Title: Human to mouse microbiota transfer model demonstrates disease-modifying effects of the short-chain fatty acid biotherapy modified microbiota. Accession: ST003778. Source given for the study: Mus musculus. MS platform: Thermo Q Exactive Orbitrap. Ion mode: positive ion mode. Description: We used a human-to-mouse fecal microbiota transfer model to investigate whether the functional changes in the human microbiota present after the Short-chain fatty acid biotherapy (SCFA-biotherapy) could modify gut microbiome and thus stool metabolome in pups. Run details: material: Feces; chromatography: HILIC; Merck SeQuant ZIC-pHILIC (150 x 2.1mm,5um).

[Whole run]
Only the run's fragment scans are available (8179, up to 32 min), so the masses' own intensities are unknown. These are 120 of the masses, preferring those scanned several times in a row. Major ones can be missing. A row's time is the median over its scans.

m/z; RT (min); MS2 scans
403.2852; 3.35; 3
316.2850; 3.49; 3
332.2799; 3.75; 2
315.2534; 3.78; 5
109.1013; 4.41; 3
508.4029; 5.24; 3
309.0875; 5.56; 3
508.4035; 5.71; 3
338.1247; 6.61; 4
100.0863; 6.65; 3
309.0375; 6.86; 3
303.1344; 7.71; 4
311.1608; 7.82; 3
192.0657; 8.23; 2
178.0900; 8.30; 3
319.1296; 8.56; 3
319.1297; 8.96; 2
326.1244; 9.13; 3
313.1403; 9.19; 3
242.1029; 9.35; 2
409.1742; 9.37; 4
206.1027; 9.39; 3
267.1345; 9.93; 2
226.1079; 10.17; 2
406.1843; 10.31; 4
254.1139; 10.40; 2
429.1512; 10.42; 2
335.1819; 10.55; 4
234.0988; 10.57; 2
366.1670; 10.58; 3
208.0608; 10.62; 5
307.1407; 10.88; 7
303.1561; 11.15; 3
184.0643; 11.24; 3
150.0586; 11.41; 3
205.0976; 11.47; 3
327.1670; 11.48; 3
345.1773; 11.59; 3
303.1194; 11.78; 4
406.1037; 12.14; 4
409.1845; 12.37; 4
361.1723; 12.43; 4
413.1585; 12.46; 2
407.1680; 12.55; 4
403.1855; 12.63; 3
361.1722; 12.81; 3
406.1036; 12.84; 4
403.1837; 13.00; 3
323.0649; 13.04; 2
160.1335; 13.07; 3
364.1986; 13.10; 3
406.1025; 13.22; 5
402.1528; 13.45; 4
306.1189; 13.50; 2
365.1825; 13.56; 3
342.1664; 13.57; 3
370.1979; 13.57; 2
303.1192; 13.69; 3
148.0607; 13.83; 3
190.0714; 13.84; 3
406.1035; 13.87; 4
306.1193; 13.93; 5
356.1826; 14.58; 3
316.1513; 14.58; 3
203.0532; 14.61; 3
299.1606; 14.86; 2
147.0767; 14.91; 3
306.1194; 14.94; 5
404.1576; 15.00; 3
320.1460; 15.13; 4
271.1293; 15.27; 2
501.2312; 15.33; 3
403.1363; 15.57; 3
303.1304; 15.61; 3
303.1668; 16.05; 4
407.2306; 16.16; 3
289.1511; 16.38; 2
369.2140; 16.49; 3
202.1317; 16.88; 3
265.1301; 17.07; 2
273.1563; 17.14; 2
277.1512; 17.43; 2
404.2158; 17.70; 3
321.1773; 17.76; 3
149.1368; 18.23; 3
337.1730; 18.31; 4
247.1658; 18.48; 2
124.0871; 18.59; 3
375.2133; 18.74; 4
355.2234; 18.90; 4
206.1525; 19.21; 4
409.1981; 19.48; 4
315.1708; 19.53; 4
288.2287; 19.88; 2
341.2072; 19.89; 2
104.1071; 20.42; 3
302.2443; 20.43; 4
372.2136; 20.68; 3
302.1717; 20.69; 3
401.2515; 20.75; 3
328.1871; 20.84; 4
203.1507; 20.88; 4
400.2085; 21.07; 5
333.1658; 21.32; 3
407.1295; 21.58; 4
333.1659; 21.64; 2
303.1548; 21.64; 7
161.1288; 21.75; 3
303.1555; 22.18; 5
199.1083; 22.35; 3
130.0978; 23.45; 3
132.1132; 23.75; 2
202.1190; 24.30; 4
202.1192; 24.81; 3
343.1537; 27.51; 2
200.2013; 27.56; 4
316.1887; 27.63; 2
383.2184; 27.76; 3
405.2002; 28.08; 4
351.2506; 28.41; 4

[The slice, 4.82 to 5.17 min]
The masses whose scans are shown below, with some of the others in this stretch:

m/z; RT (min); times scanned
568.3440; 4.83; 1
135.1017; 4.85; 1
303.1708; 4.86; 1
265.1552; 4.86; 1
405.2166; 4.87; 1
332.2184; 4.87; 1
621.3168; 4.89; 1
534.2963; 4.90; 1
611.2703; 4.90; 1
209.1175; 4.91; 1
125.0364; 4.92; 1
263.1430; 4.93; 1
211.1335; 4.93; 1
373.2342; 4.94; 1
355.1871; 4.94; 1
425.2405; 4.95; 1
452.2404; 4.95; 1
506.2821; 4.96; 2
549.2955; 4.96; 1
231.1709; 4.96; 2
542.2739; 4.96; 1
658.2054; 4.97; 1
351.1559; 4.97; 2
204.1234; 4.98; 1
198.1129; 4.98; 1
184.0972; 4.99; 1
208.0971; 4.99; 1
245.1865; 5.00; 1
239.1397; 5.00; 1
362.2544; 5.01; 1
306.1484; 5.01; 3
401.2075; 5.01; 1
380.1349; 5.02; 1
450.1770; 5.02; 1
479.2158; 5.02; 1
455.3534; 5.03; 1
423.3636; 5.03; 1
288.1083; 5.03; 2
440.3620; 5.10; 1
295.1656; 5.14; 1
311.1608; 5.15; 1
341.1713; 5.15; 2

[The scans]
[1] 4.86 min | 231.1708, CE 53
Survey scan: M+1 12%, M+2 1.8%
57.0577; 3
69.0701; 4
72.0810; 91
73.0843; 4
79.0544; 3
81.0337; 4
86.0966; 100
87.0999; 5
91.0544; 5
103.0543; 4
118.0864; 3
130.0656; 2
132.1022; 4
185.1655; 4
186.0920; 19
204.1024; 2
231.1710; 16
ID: The ion is C11H23N2O3+.
Fragment ions: 231.1710 = C11H23N2O3+ (precursor); 132.1022 = C6H14NO2+ (C5H9NO lost); 91.0544 = C7H7+; 86.0966 = C5H12N+ (C6H11NO3 lost); 81.0337 = C5H5O+; 72.0810 = C4H10N+ (C7H13NO3 lost)

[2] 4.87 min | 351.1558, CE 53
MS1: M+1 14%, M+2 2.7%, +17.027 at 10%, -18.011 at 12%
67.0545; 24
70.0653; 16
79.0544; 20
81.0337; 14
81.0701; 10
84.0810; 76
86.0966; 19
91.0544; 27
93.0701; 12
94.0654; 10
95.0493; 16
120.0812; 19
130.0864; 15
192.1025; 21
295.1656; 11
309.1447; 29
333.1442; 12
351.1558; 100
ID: Best ion formula, uncertain: C17H23N2O6+.
Structure candidates for C17H22N2O6 [M+H]+, most likely first: CCOC(=O)N1CCC(N2CC34C=CC(O3)C(C(=O)O)C4C2=O)CC1, p=10%; something else, p=90%
Fragment ions: 351.1558 = C17H23N2O6+ (precursor); 333.1442 = C17H21N2O5+ (H2O lost); 309.1447 = C15H21N2O5+ (C2H2O lost); 295.1656 = C15H23N2O4+ (C2O2 lost); 192.1025 = C11H14NO2+ (C6H9NO4 lost); 130.0864 = C6H12NO2+; 120.0812 = C8H10N+; 95.0493 = C6H7O+; 94.0654 = C6H8N+; 93.0701 = C7H9+; 91.0544 = C7H7+; 86.0966 = C5H12N+; 84.0810 = C5H10N+; 81.0701 = C6H9+; 81.0337 = C5H5O+; 79.0544 = C6H7+; 70.0653 = C4H8N+; 67.0545 = C5H7+

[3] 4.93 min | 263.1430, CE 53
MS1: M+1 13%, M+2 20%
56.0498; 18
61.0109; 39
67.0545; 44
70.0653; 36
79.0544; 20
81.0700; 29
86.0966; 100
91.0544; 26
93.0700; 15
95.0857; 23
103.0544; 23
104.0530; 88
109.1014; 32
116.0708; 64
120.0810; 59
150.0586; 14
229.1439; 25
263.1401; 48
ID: Best ion formula, uncertain: C11H23N2O3S+.
Fragment ions: 263.1401 = C11H23N2O3S+ (precursor); 150.0586 = C5H12NO2S+ (C6H11NO lost); 120.0810 = C8H10N+; 116.0708 = C5H10NO2+ (C6H13NOS lost); 109.1014 = C8H13+ (C3H10N2O3S lost); 104.0530 = C4H10NS+ (C7H13NO3 lost); 103.0544 = C8H7+; 95.0857 = C7H11+ (C4H12N2O3S lost); 93.0700 = C7H9+; 91.0544 = C7H7+; 86.0966 = C5H12N+ (C6H11NO3S lost); 81.0700 = C6H9+ (C5H14N2O3S lost); 79.0544 = C6H7+; 70.0653 = C4H8N+ (C7H15NO3S lost); 67.0545 = C5H7+ (C6H16N2O3S lost); 61.0109 = C2H5S+; 56.0498 = C3H6N+

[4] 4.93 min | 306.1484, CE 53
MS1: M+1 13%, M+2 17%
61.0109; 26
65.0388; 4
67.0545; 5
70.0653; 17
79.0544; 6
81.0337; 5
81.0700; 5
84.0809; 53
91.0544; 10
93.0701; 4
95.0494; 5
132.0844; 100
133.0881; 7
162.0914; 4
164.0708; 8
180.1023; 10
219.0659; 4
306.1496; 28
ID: Best ion formula, uncertain: C12H24N3O4S+.
Fragment ions: 306.1496 = C12H24N3O4S+ (precursor); 180.1023 = C10H14NO2+; 164.0708 = C9H10NO2+; 162.0914 = C10H12NO+; 132.0844 = C6H14NS+ (C6H10N2O4 lost); 95.0494 = C6H7O+; 91.0544 = C7H7+; 84.0809 = C5H10N+; 81.0700 = C6H9+; 81.0337 = C5H5O+; 79.0544 = C6H7+; 70.0653 = C4H8N+; 67.0545 = C5H7+; 61.0109 = C2H5S+

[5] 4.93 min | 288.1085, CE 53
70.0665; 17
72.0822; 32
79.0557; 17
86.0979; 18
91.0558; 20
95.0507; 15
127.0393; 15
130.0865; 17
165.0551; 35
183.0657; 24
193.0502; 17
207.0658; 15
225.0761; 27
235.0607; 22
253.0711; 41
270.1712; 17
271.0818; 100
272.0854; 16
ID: Likely formula C12H14O7 ([M+NH4]+, ion C12H18NO7+).
Fragment ions: 271.0818 = C12H15O7+ (NH3 lost); 253.0711 = C12H13O6+ (H2O + NH3 lost); 235.0607 = C12H11O5+ (2 H2O + NH3 lost); 225.0761 = C11H13O5+ (CH5NO2 lost); 207.0658 = C11H11O4+; 193.0502 = C10H9O4+; 183.0657 = C9H11O4+ (C3H7NO3 lost); 165.0551 = C9H9O3+ (C3H9NO4 lost); 127.0393 = C6H7O3+ (C6H11NO4 lost)

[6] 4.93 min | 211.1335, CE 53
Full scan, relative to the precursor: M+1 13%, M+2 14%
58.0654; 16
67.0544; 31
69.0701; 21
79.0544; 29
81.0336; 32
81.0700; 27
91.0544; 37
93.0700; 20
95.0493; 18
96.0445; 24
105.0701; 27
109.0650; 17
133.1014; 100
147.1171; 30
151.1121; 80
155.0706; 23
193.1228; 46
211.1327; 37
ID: Likely Jasmonic acid, CCC=CCC1C(=O)CCC1CC(=O)O (C12H18O3, [M+H]+).
Structure candidates for C12H18O3 [M+H]+, most likely first: Jasmonic acid, CCC=CCC1C(=O)CCC1CC(=O)O, p=80%; something else, p=20%
Fragment ions: 211.1327 = C12H19O3+ (precursor); 193.1228 = C12H17O2+ (H2O lost); 155.0706 = C8H11O3+ (piece *CC1C(=O)CCC1CC(=O)O); 151.1121 = C10H15O+ (piece *C1CCC(=O)C1CC=CCC); 147.1171 = C11H15+ (CH2O2 + H2O lost); 133.1014 = C10H13+ (C2H6O3 lost); 109.0650 = C7H9O+ (C5H10O2 lost); 105.0701 = C8H9+ (C4H10O3 lost); 95.0493 = C6H7O+ (C6H12O2 lost); 93.0700 = C7H9+ (C5H10O3 lost); 91.0544 = C7H7+ (C5H12O3 lost); 81.0700 = C6H9+ (C6H10O3 lost); 81.0336 = C5H5O+ (C7H14O2 lost); 79.0544 = C6H7+ (C6H12O3 lost); 69.0701 = C5H9+ (piece *CC=CCC); 67.0544 = C5H7+ (C7H12O3 lost)

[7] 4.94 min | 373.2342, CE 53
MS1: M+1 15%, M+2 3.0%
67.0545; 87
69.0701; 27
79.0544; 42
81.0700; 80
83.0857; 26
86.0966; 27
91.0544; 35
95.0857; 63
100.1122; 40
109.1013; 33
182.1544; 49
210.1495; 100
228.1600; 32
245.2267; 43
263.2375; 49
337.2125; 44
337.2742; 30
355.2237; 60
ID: Best ion formula, uncertain: C18H33N2O6+. This spectrum alone may not be enough to confirm it.
Fragment ions: 355.2237 = C18H31N2O5+ (H2O lost); 337.2125 = C18H29N2O4+ (2 H2O lost); 228.1600 = C12H22NO3+ (C6H11NO3 lost); 210.1495 = C12H20NO2+ (C6H13NO4 lost); 182.1544 = C11H20NO+ (C7H13NO5 lost); 109.1013 = C8H13+; 100.1122 = C6H14N+; 95.0857 = C7H11+; 91.0544 = C7H7+; 86.0966 = C5H12N+; 83.0857 = C6H11+; 81.0700 = C6H9+; 79.0544 = C6H7+; 69.0701 = C5H9+; 67.0545 = C5H7+

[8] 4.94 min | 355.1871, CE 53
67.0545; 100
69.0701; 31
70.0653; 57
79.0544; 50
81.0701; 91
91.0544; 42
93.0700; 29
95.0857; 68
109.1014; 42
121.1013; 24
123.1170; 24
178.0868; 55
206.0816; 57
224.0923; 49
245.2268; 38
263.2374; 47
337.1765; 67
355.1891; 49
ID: Best ion formula, uncertain: C17H27N2O6+. The spectrum may be mixed.
Fragment ions: 355.1891 = C17H27N2O6+ (precursor); 337.1765 = C17H25N2O5+ (H2O lost); 224.0923 = C11H14NO4+ (C6H13NO2 lost); 206.0816 = C11H12NO3+ (C6H15NO3 lost); 178.0868 = C10H12NO2+ (C7H15NO4 lost); 123.1170 = C9H15+; 121.1013 = C9H13+; 109.1014 = C8H13+; 95.0857 = C7H11+; 93.0700 = C7H9+; 91.0544 = C7H7+; 81.0701 = C6H9+; 79.0544 = C6H7+; 70.0653 = C4H8N+; 69.0701 = C5H9+; 67.0545 = C5H7+

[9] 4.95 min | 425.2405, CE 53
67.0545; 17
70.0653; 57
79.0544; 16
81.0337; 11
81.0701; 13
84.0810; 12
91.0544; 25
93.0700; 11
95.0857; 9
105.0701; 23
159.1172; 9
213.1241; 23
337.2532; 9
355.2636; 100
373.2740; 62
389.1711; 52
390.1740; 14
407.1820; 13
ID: Small ions: 159.1172 C12H15+, 105.0701 C8H9+, 95.0857 C7H11+, 93.0700 C7H9+, 91.0544 C7H7+, 84.0810 C5H10N+, 81.0701 C6H9+, 81.0337 C5H5O+, 79.0544 C6H7+, 70.0653 C4H8N+, 67.0545 C5H7+. Commonly read as 91.0544 (benzyl or tropylium), 70.0653 (proline immonium), though other structures fit. The spectrum may be mixed.

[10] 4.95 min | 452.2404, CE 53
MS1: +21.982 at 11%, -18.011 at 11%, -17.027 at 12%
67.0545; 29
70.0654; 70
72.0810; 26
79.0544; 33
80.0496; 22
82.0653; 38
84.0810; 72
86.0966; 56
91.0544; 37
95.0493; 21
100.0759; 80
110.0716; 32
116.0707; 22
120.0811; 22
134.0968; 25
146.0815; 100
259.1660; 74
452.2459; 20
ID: Best ion formula, uncertain: C22H34N3O7+. This spectrum alone may not be enough to confirm it.
Fragment ions: 259.1660 = C12H23N2O4+ (C10H11NO3 lost); 146.0815 = C6H12NO3+; 134.0968 = C9H12N+; 120.0811 = C8H10N+; 116.0707 = C5H10NO2+; 110.0716 = C5H8N3+; 100.0759 = C5H10NO+; 95.0493 = C6H7O+; 91.0544 = C7H7+; 86.0966 = C5H12N+; 84.0810 = C5H10N+; 82.0653 = C5H8N+; 80.0496 = C5H6N+; 79.0544 = C6H7+; 72.0810 = C4H10N+; 70.0654 = C4H8N+; 67.0545 = C5H7+

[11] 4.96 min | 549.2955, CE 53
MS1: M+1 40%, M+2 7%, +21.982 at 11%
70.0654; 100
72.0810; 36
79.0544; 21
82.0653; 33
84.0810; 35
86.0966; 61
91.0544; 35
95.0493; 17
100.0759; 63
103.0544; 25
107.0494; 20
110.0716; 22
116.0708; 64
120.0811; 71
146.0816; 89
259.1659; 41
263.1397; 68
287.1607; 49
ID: Likely formula C27H40N4O8 ([M+H]+, ion C27H41N4O8+). Likely class: Carboxylic acids and derivatives.
Fragment ions: 287.1607 = C13H23N2O5+; 263.1397 = C14H19N2O3+; 259.1659 = C12H23N2O4+; 146.0816 = C6H12NO3+; 120.0811 = C8H10N+; 116.0708 = C5H10NO2+; 110.0716 = C5H8N3+; 107.0494 = C7H7O+; 103.0544 = C8H7+; 100.0759 = C5H10NO+; 95.0493 = C6H7O+; 91.0544 = C7H7+; 86.0966 = C5H12N+; 84.0810 = C5H10N+; 82.0653 = C5H8N+; 79.0544 = C6H7+; 72.0810 = C4H10N+; 70.0654 = C4H8N+

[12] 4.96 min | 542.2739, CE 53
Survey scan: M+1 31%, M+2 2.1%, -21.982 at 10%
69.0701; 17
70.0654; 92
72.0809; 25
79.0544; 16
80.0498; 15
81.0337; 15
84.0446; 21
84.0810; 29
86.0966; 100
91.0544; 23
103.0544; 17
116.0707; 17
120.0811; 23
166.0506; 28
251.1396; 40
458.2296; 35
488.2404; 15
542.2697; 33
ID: Small ions: 120.0811 C8H10N+, 116.0707 C5H10NO2+, 103.0544 C8H7+, 91.0544 C7H7+, 86.0966 C5H12N+, 84.0810 C5H10N+, 84.0446 C4H6NO+, 81.0337 C5H5O+, 80.0498 C5H6N+, 79.0544 C6H7+, 72.0809 C4H10N+, 70.0654 C4H8N+, 69.0701 C5H9+. Commonly read as 120.0811 (phenylalanine immonium), 91.0544 (benzyl or tropylium), 84.0810 (lysine or pipecolate immonium), though other structures fit.

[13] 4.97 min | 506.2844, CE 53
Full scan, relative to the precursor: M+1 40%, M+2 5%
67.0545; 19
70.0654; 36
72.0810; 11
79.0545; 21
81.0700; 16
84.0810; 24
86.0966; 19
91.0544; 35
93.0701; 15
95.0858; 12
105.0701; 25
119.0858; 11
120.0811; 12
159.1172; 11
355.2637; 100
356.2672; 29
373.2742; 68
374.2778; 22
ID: Small ions: 159.1172 C12H15+, 120.0811 C8H10N+, 119.0858 C9H11+, 105.0701 C8H9+, 95.0858 C7H11+, 93.0701 C7H9+, 91.0544 C7H7+, 86.0966 C5H12N+, 84.0810 C5H10N+, 81.0700 C6H9+, 79.0545 C6H7+, 72.0810 C4H10N+, 70.0654 C4H8N+, 67.0545 C5H7+. Commonly read as 91.0544 (benzyl or tropylium), 86.0966 (leucine or isoleucine immonium), 84.0810 (lysine or pipecolate immonium), though other structures fit.

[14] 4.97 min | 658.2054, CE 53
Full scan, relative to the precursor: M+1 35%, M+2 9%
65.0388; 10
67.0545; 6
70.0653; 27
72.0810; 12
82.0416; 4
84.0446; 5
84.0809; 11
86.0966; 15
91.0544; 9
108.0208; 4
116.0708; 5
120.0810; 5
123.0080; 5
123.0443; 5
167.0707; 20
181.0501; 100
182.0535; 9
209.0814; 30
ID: Small ions: 167.0707 C9H11O3+, 123.0443 C7H7O2+, 120.0810 C8H10N+, 116.0708 C5H10NO2+, 91.0544 C7H7+, 86.0966 C5H12N+, 84.0809 C5H10N+, 84.0446 C4H6NO+, 72.0810 C4H10N+, 70.0653 C4H8N+, 67.0545 C5H7+, 65.0388 C5H5+. Commonly read as 86.0966 (leucine or isoleucine immonium), 70.0653 (proline immonium), though other structures fit.

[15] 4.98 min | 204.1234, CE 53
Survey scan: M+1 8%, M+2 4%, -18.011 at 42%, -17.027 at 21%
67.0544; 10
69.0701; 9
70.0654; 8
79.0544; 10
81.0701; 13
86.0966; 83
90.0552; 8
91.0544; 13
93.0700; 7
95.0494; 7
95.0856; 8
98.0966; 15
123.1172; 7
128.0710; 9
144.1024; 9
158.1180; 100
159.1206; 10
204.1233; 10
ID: The ion is C9H18NO4+.
Fragment ions: 204.1233 = C9H18NO4+ (precursor); 158.1180 = C8H16NO2+ (CH2O2 lost); 144.1024 = C7H14NO2+ (C2H4O2 lost); 128.0710 = C6H10NO2+ (C3H8O2 lost); 98.0966 = C6H12N+ (C3H6O4 lost); 95.0856 = C7H11+ (C2H7NO4 lost); 95.0494 = C6H7O+; 93.0700 = C7H9+; 91.0544 = C7H7+; 90.0552 = C3H8NO2+ (C6H10O2 lost); 86.0966 = C5H12N+ (C4H6O4 lost); 81.0701 = C6H9+ (C3H9NO4 lost); 79.0544 = C6H7+; 70.0654 = C4H8N+ (C5H10O4 lost); 69.0701 = C5H9+ (C4H9NO4 lost); 67.0544 = C5H7+ (C4H11NO4 lost)

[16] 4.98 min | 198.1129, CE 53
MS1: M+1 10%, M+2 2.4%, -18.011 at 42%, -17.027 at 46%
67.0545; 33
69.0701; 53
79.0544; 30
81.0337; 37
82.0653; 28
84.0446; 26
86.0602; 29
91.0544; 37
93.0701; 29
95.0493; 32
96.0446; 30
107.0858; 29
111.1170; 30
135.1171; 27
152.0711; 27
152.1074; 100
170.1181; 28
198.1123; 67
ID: The ion is C10H16NO3+.
Fragment ions: 198.1123 = C10H16NO3+ (precursor); 170.1181 = C9H16NO2+ (CO lost); 152.1074 = C9H14NO+ (CH2O2 lost); 152.0711 = C8H10NO2+ (C2H6O lost); 111.1170 = C8H15+ (C2HNO3 lost); 107.0858 = C8H11+ (C2H5NO3 lost); 96.0446 = C5H6NO+ (C5H10O2 lost); 95.0493 = C6H7O+ (C4H9NO2 lost); 93.0701 = C7H9+ (C3H7NO3 lost); 91.0544 = C7H7+ (C3H9NO3 lost); 86.0602 = C4H8NO+ (C6H8O2 lost); 84.0446 = C4H6NO+ (C6H10O2 lost); 82.0653 = C5H8N+ (C5H8O3 lost); 81.0337 = C5H5O+ (C5H11NO2 lost); 79.0544 = C6H7+ (C4H9NO3 lost); 69.0701 = C5H9+ (C5H7NO3 lost); 67.0545 = C5H7+ (C5H9NO3 lost)

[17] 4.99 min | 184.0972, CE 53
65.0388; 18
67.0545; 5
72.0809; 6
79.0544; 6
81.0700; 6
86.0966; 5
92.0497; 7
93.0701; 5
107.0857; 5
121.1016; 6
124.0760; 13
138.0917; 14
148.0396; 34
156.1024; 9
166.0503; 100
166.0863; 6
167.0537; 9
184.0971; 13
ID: Best ion formula, uncertain: C9H14NO3+. Much of the strong signal is not assigned to this ion. The spectrum may be mixed.

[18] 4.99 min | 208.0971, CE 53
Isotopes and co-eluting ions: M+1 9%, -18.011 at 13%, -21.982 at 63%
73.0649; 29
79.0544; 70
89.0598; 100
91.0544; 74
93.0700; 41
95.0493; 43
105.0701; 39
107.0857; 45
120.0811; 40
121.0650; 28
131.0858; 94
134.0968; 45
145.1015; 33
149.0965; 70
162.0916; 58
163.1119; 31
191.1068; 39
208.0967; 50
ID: Likely formula C11H13NO3 ([M+H]+, ion C11H14NO3+).
Structure candidates for C11H13NO3 [M+H]+, most likely first: N-acetylphenylalanine, CC(=O)NC(Cc1ccccc1)C(=O)O, p=17%; something else, p=83%
Fragment ions: 208.0967 = C11H14NO3+ (precursor); 162.0916 = C10H12NO+ (CH2O2 lost); 149.0965 = C10H13O+ (CHNO2 lost); 134.0968 = C9H12N+ (C2H2O3 lost); 131.0858 = C10H11+ (CH3NO3 lost); 121.0650 = C8H9O+ (C3H5NO2 lost); 120.0811 = C8H10N+ (C3H4O3 lost); 107.0857 = C8H11+ (C3H3NO3 lost); 105.0701 = C8H9+ (C3H5NO3 lost); 95.0493 = C6H7O+ (C5H7NO2 lost); 93.0700 = C7H9+ (C4H5NO3 lost); 91.0544 = C7H7+ (C4H7NO3 lost); 79.0544 = C6H7+ (C5H7NO3 lost); 73.0649 = C4H9O+ (C7H5NO2 lost)

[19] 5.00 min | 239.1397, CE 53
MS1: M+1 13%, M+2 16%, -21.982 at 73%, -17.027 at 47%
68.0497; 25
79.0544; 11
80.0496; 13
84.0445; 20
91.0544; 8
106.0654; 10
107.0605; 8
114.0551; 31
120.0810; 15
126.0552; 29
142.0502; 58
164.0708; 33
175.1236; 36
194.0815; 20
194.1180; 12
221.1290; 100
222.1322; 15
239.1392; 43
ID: Best ion formula, uncertain: C12H19N2O3+.
Fragment ions: 239.1392 = C12H19N2O3+ (precursor); 221.1290 = C12H17N2O2+ (H2O lost); 194.1180 = C11H16NO2+ (CH3NO lost); 194.0815 = C10H12NO3+ (C2H7N lost); 175.1236 = C11H15N2+ (CH2O2 + H2O lost); 164.0708 = C9H10NO2+ (C3H9NO lost); 142.0502 = C6H8NO3+ (C6H11N lost); 126.0552 = C6H8NO2+ (C6H11NO lost); 120.0810 = C8H10N+ (C4H9NO3 lost); 114.0551 = C5H8NO2+ (C7H11NO lost); 107.0605 = C6H7N2+ (C6H12O3 lost); 106.0654 = C7H8N+ (C5H11NO3 lost); 91.0544 = C7H7+ (C5H12N2O3 lost); 84.0445 = C4H6NO+ (C8H13NO2 lost); 80.0496 = C5H6N+ (C7H13NO3 lost); 79.0544 = C6H7+ (C6H12N2O3 lost); 68.0497 = C4H6N+ (C8H13NO3 lost)

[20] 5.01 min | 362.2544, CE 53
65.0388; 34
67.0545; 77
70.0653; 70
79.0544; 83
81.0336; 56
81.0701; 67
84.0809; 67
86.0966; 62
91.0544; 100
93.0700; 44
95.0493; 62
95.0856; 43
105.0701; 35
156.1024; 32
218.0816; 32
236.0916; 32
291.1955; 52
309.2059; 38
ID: The ion is C18H36NO6+.
Fragment ions: 309.2059 = C18H29O4+ (2 H2O + NH3 lost); 291.1955 = C18H27O3+; 156.1024 = C8H14NO2+; 105.0701 = C8H9+; 95.0856 = C7H11+; 95.0493 = C6H7O+; 93.0700 = C7H9+; 91.0544 = C7H7+; 81.0701 = C6H9+; 81.0336 = C5H5O+; 79.0544 = C6H7+; 67.0545 = C5H7+; 65.0388 = C5H5+

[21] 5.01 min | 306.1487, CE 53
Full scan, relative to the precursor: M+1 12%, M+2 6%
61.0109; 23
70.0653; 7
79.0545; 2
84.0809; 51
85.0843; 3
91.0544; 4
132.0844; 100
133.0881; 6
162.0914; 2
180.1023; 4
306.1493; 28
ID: Best ion formula, uncertain: C12H24N3O4S+.
Fragment ions: 306.1493 = C12H24N3O4S+ (precursor); 132.0844 = C6H14NS+ (C6H10N2O4 lost); 84.0809 = C5H10N+; 70.0653 = C4H8N+; 61.0109 = C2H5S+

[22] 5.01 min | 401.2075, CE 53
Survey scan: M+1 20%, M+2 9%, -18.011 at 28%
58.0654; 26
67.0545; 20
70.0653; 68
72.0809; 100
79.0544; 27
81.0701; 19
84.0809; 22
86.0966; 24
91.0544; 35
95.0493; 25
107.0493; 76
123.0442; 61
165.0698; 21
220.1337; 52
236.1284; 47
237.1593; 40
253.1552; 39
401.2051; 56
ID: Candidate ion formulas, none certain: C22H29N2O5+ 0.81. Top candidate: [M+H]+ of C22H28N2O5. Assuming C22H29N2O5+: fragments: 253.1552 C13H21N2O3+, 237.1593 C13H21N2O2+, 236.1284 C13H18NO3+, 220.1337 C13H18NO2+, 165.0698 C13H9+, 123.0442 C7H7O2+, 107.0493 C7H7O+, 95.0493 C6H7O+, 91.0544 C7H7+, 86.0966 C5H12N+, 84.0809 C5H10N+, 81.0701 C6H9+, 79.0544 C6H7+, 72.0809 C4H10N+, 70.0653 C4H8N+, 67.0545 C5H7+, 58.0654 C3H8N+.

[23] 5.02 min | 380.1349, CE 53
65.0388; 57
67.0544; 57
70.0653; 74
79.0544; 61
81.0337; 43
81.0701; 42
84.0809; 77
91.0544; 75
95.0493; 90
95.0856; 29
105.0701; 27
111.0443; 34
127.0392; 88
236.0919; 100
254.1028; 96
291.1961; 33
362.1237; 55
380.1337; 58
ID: Best ion formula, uncertain: C18H22NO8+. The spectrum may be mixed.
Fragment ions: 380.1337 = C18H22NO8+ (precursor); 362.1237 = C18H20NO7+ (H2O lost); 254.1028 = C12H16NO5+ (C6H6O3 lost); 236.0919 = C12H14NO4+ (C6H8O4 lost); 127.0392 = C6H7O3+; 111.0443 = C6H7O2+; 105.0701 = C8H9+; 95.0856 = C7H11+; 95.0493 = C6H7O+; 91.0544 = C7H7+; 84.0809 = C5H10N+; 81.0701 = C6H9+; 81.0337 = C5H5O+; 79.0544 = C6H7+; 70.0653 = C4H8N+; 67.0544 = C5H7+; 65.0388 = C5H5+

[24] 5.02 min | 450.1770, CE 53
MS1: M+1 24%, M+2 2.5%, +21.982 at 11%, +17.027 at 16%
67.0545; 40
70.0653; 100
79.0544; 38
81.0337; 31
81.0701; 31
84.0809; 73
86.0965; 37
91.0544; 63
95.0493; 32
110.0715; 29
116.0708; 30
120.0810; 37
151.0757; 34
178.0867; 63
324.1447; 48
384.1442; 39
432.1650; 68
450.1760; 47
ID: C22H28NO9+ fits the precursor's mass; [M+H]+ of C22H27NO9. Structure not assigned.
Fragment ions: 450.1760 = C22H28NO9+ (precursor); 432.1650 = C22H26NO8+ (H2O lost); 384.1442 = C21H22NO6+; 324.1447 = C16H22NO6+ (C6H6O3 lost); 178.0867 = C10H12NO2+; 151.0757 = C9H11O2+; 120.0810 = C8H10N+; 116.0708 = C5H10NO2+; 95.0493 = C6H7O+; 91.0544 = C7H7+; 86.0965 = C5H12N+; 84.0809 = C5H10N+; 81.0701 = C6H9+; 81.0337 = C5H5O+; 79.0544 = C6H7+; 70.0653 = C4H8N+; 67.0545 = C5H7+

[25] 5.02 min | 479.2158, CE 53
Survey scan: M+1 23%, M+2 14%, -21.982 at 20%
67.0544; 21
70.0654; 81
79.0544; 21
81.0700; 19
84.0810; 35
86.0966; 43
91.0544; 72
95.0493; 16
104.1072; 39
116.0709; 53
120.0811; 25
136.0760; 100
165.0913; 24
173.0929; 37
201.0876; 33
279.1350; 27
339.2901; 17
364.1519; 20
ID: Small ions: 173.0929 C7H13N2O3+, 136.0760 C8H10NO+, 120.0811 C8H10N+, 116.0709 C5H10NO2+, 104.1072 C5H14NO+, 95.0493 C6H7O+, 91.0544 C7H7+, 86.0966 C5H12N+, 84.0810 C5H10N+, 81.0700 C6H9+, 79.0544 C6H7+, 70.0654 C4H8N+, 67.0544 C5H7+. Commonly read as 136.0760 (tyrosine immonium), 120.0811 (phenylalanine immonium), 104.1072 (choline), though other structures fit. Candidate ion formulas, none certain: C25H32N2NaO6+ 0.31; C23H27N8O4+ 0.09.

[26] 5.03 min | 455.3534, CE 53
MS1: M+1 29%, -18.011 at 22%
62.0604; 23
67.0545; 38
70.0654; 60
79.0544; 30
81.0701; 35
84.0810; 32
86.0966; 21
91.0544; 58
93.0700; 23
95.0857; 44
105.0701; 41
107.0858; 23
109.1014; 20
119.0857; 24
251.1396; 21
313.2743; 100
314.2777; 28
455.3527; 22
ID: Small ions: 119.0857 C9H11+, 109.1014 C8H13+, 107.0858 C8H11+, 105.0701 C8H9+, 95.0857 C7H11+, 93.0700 C7H9+, 91.0544 C7H7+, 86.0966 C5H12N+, 84.0810 C5H10N+, 81.0701 C6H9+, 79.0544 C6H7+, 70.0654 C4H8N+, 67.0545 C5H7+, 62.0604 C2H8NO+. Commonly read as 91.0544 (benzyl or tropylium), 86.0966 (leucine or isoleucine immonium), 84.0810 (lysine or pipecolate immonium), though other structures fit.

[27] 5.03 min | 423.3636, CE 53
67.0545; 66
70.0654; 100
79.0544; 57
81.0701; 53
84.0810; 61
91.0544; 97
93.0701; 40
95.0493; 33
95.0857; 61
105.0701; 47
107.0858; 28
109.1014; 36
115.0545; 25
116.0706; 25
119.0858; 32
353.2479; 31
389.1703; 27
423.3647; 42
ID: Small ions: 119.0858 C9H11+, 116.0706 C5H10NO2+, 115.0545 C9H7+, 109.1014 C8H13+, 107.0858 C8H11+, 105.0701 C8H9+, 95.0857 C7H11+, 95.0493 C6H7O+, 93.0701 C7H9+, 91.0544 C7H7+, 84.0810 C5H10N+, 81.0701 C6H9+, 79.0544 C6H7+, 70.0654 C4H8N+, 67.0545 C5H7+. Commonly read as 91.0544 (benzyl or tropylium), 84.0810 (lysine or pipecolate immonium), 70.0654 (proline immonium), though other structures fit. The spectrum may be mixed.

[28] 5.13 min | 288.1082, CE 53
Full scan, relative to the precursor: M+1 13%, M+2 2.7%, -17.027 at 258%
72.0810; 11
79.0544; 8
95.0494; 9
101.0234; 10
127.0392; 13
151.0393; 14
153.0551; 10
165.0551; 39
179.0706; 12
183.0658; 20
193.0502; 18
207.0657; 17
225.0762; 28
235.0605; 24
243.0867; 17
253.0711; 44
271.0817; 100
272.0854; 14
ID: The ion is C12H18NO7+.
Fragment ions: 271.0817 = C12H15O7+ (NH3 lost); 253.0711 = C12H13O6+ (H2O + NH3 lost); 243.0867 = C11H15O6+ (CH3NO lost); 235.0605 = C12H11O5+ (2 H2O + NH3 lost); 225.0762 = C11H13O5+ (CH5NO2 lost); 207.0657 = C11H11O4+; 193.0502 = C10H9O4+; 183.0658 = C9H11O4+ (C3H7NO3 lost); 179.0706 = C10H11O3+ (C2H7NO4 lost); 165.0551 = C9H9O3+ (C3H9NO4 lost); 153.0551 = C8H9O3+ (C4H9NO4 lost); 151.0393 = C8H7O3+ (C4H11NO4 lost); 127.0392 = C6H7O3+ (C6H11NO4 lost); 101.0234 = C4H5O3+ (C8H13NO4 lost); 95.0494 = C6H7O+ (C6H11NO6 lost); 79.0544 = C6H7+

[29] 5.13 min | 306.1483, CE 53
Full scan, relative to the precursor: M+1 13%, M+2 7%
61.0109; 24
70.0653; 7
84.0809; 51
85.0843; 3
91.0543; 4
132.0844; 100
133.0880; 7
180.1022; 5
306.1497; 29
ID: Best ion formula, uncertain: C12H24N3O4S+.
Fragment ions: 306.1497 = C12H24N3O4S+ (precursor); 180.1022 = C10H14NO2+; 132.0844 = C6H14NS+ (C6H10N2O4 lost); 84.0809 = C5H10N+; 70.0653 = C4H8N+; 61.0109 = C2H5S+

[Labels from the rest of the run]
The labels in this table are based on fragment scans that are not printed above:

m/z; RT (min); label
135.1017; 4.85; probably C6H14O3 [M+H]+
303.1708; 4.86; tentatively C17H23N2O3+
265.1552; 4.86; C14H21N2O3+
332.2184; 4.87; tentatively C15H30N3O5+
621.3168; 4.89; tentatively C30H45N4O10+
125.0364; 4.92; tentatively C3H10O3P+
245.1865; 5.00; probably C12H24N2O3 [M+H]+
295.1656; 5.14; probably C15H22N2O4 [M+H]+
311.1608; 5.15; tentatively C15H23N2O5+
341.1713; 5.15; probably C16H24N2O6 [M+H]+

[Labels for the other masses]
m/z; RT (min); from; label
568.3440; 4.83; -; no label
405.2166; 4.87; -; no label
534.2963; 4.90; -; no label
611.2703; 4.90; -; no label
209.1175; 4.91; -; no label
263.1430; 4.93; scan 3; tentatively C11H23N2O3S+
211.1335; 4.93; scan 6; likely Jasmonic acid, C12H18O3 [M+H]+
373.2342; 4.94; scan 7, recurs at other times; tentatively C18H33N2O6+ (perhaps background, or a peak's tail)
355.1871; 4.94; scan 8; tentatively C17H27N2O6+ (the spectrum may be mixed)
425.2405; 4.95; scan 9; no label
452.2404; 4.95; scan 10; tentatively C22H34N3O7+
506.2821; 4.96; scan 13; no label
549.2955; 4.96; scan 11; probably C27H40N4O8 [M+H]+
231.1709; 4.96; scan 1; C11H23N2O3+
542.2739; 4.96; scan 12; no label
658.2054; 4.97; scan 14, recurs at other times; no label (perhaps background, or a peak's tail)
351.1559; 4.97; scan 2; tentatively C17H23N2O6+
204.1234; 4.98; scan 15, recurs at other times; C9H18NO4+ (perhaps background, or a peak's tail)
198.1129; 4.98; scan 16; C10H16NO3+
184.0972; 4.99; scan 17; tentatively C9H14NO3+ (the spectrum may be mixed)
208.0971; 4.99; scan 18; probably C11H13NO3 [M+H]+
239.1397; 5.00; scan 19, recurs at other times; tentatively C12H19N2O3+ (perhaps background, or a peak's tail)
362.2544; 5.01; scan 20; C18H36NO6+
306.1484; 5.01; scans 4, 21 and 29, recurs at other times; tentatively C12H24N3O4S+ (perhaps background, or a peak's tail)
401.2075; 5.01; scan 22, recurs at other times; no label (perhaps background, or a peak's tail)
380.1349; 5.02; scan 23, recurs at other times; tentatively C18H22NO8+ (the spectrum may be mixed) (perhaps background, or a peak's tail)
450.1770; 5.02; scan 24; probably C22H27NO9 [M+H]+
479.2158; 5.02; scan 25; no label
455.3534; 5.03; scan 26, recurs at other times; no label (perhaps background, or a peak's tail)
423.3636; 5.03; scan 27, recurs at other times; no label (perhaps background, or a peak's tail)
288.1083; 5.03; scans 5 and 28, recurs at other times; probably C12H14O7 [M+NH4]+ (perhaps background, or a peak's tail)
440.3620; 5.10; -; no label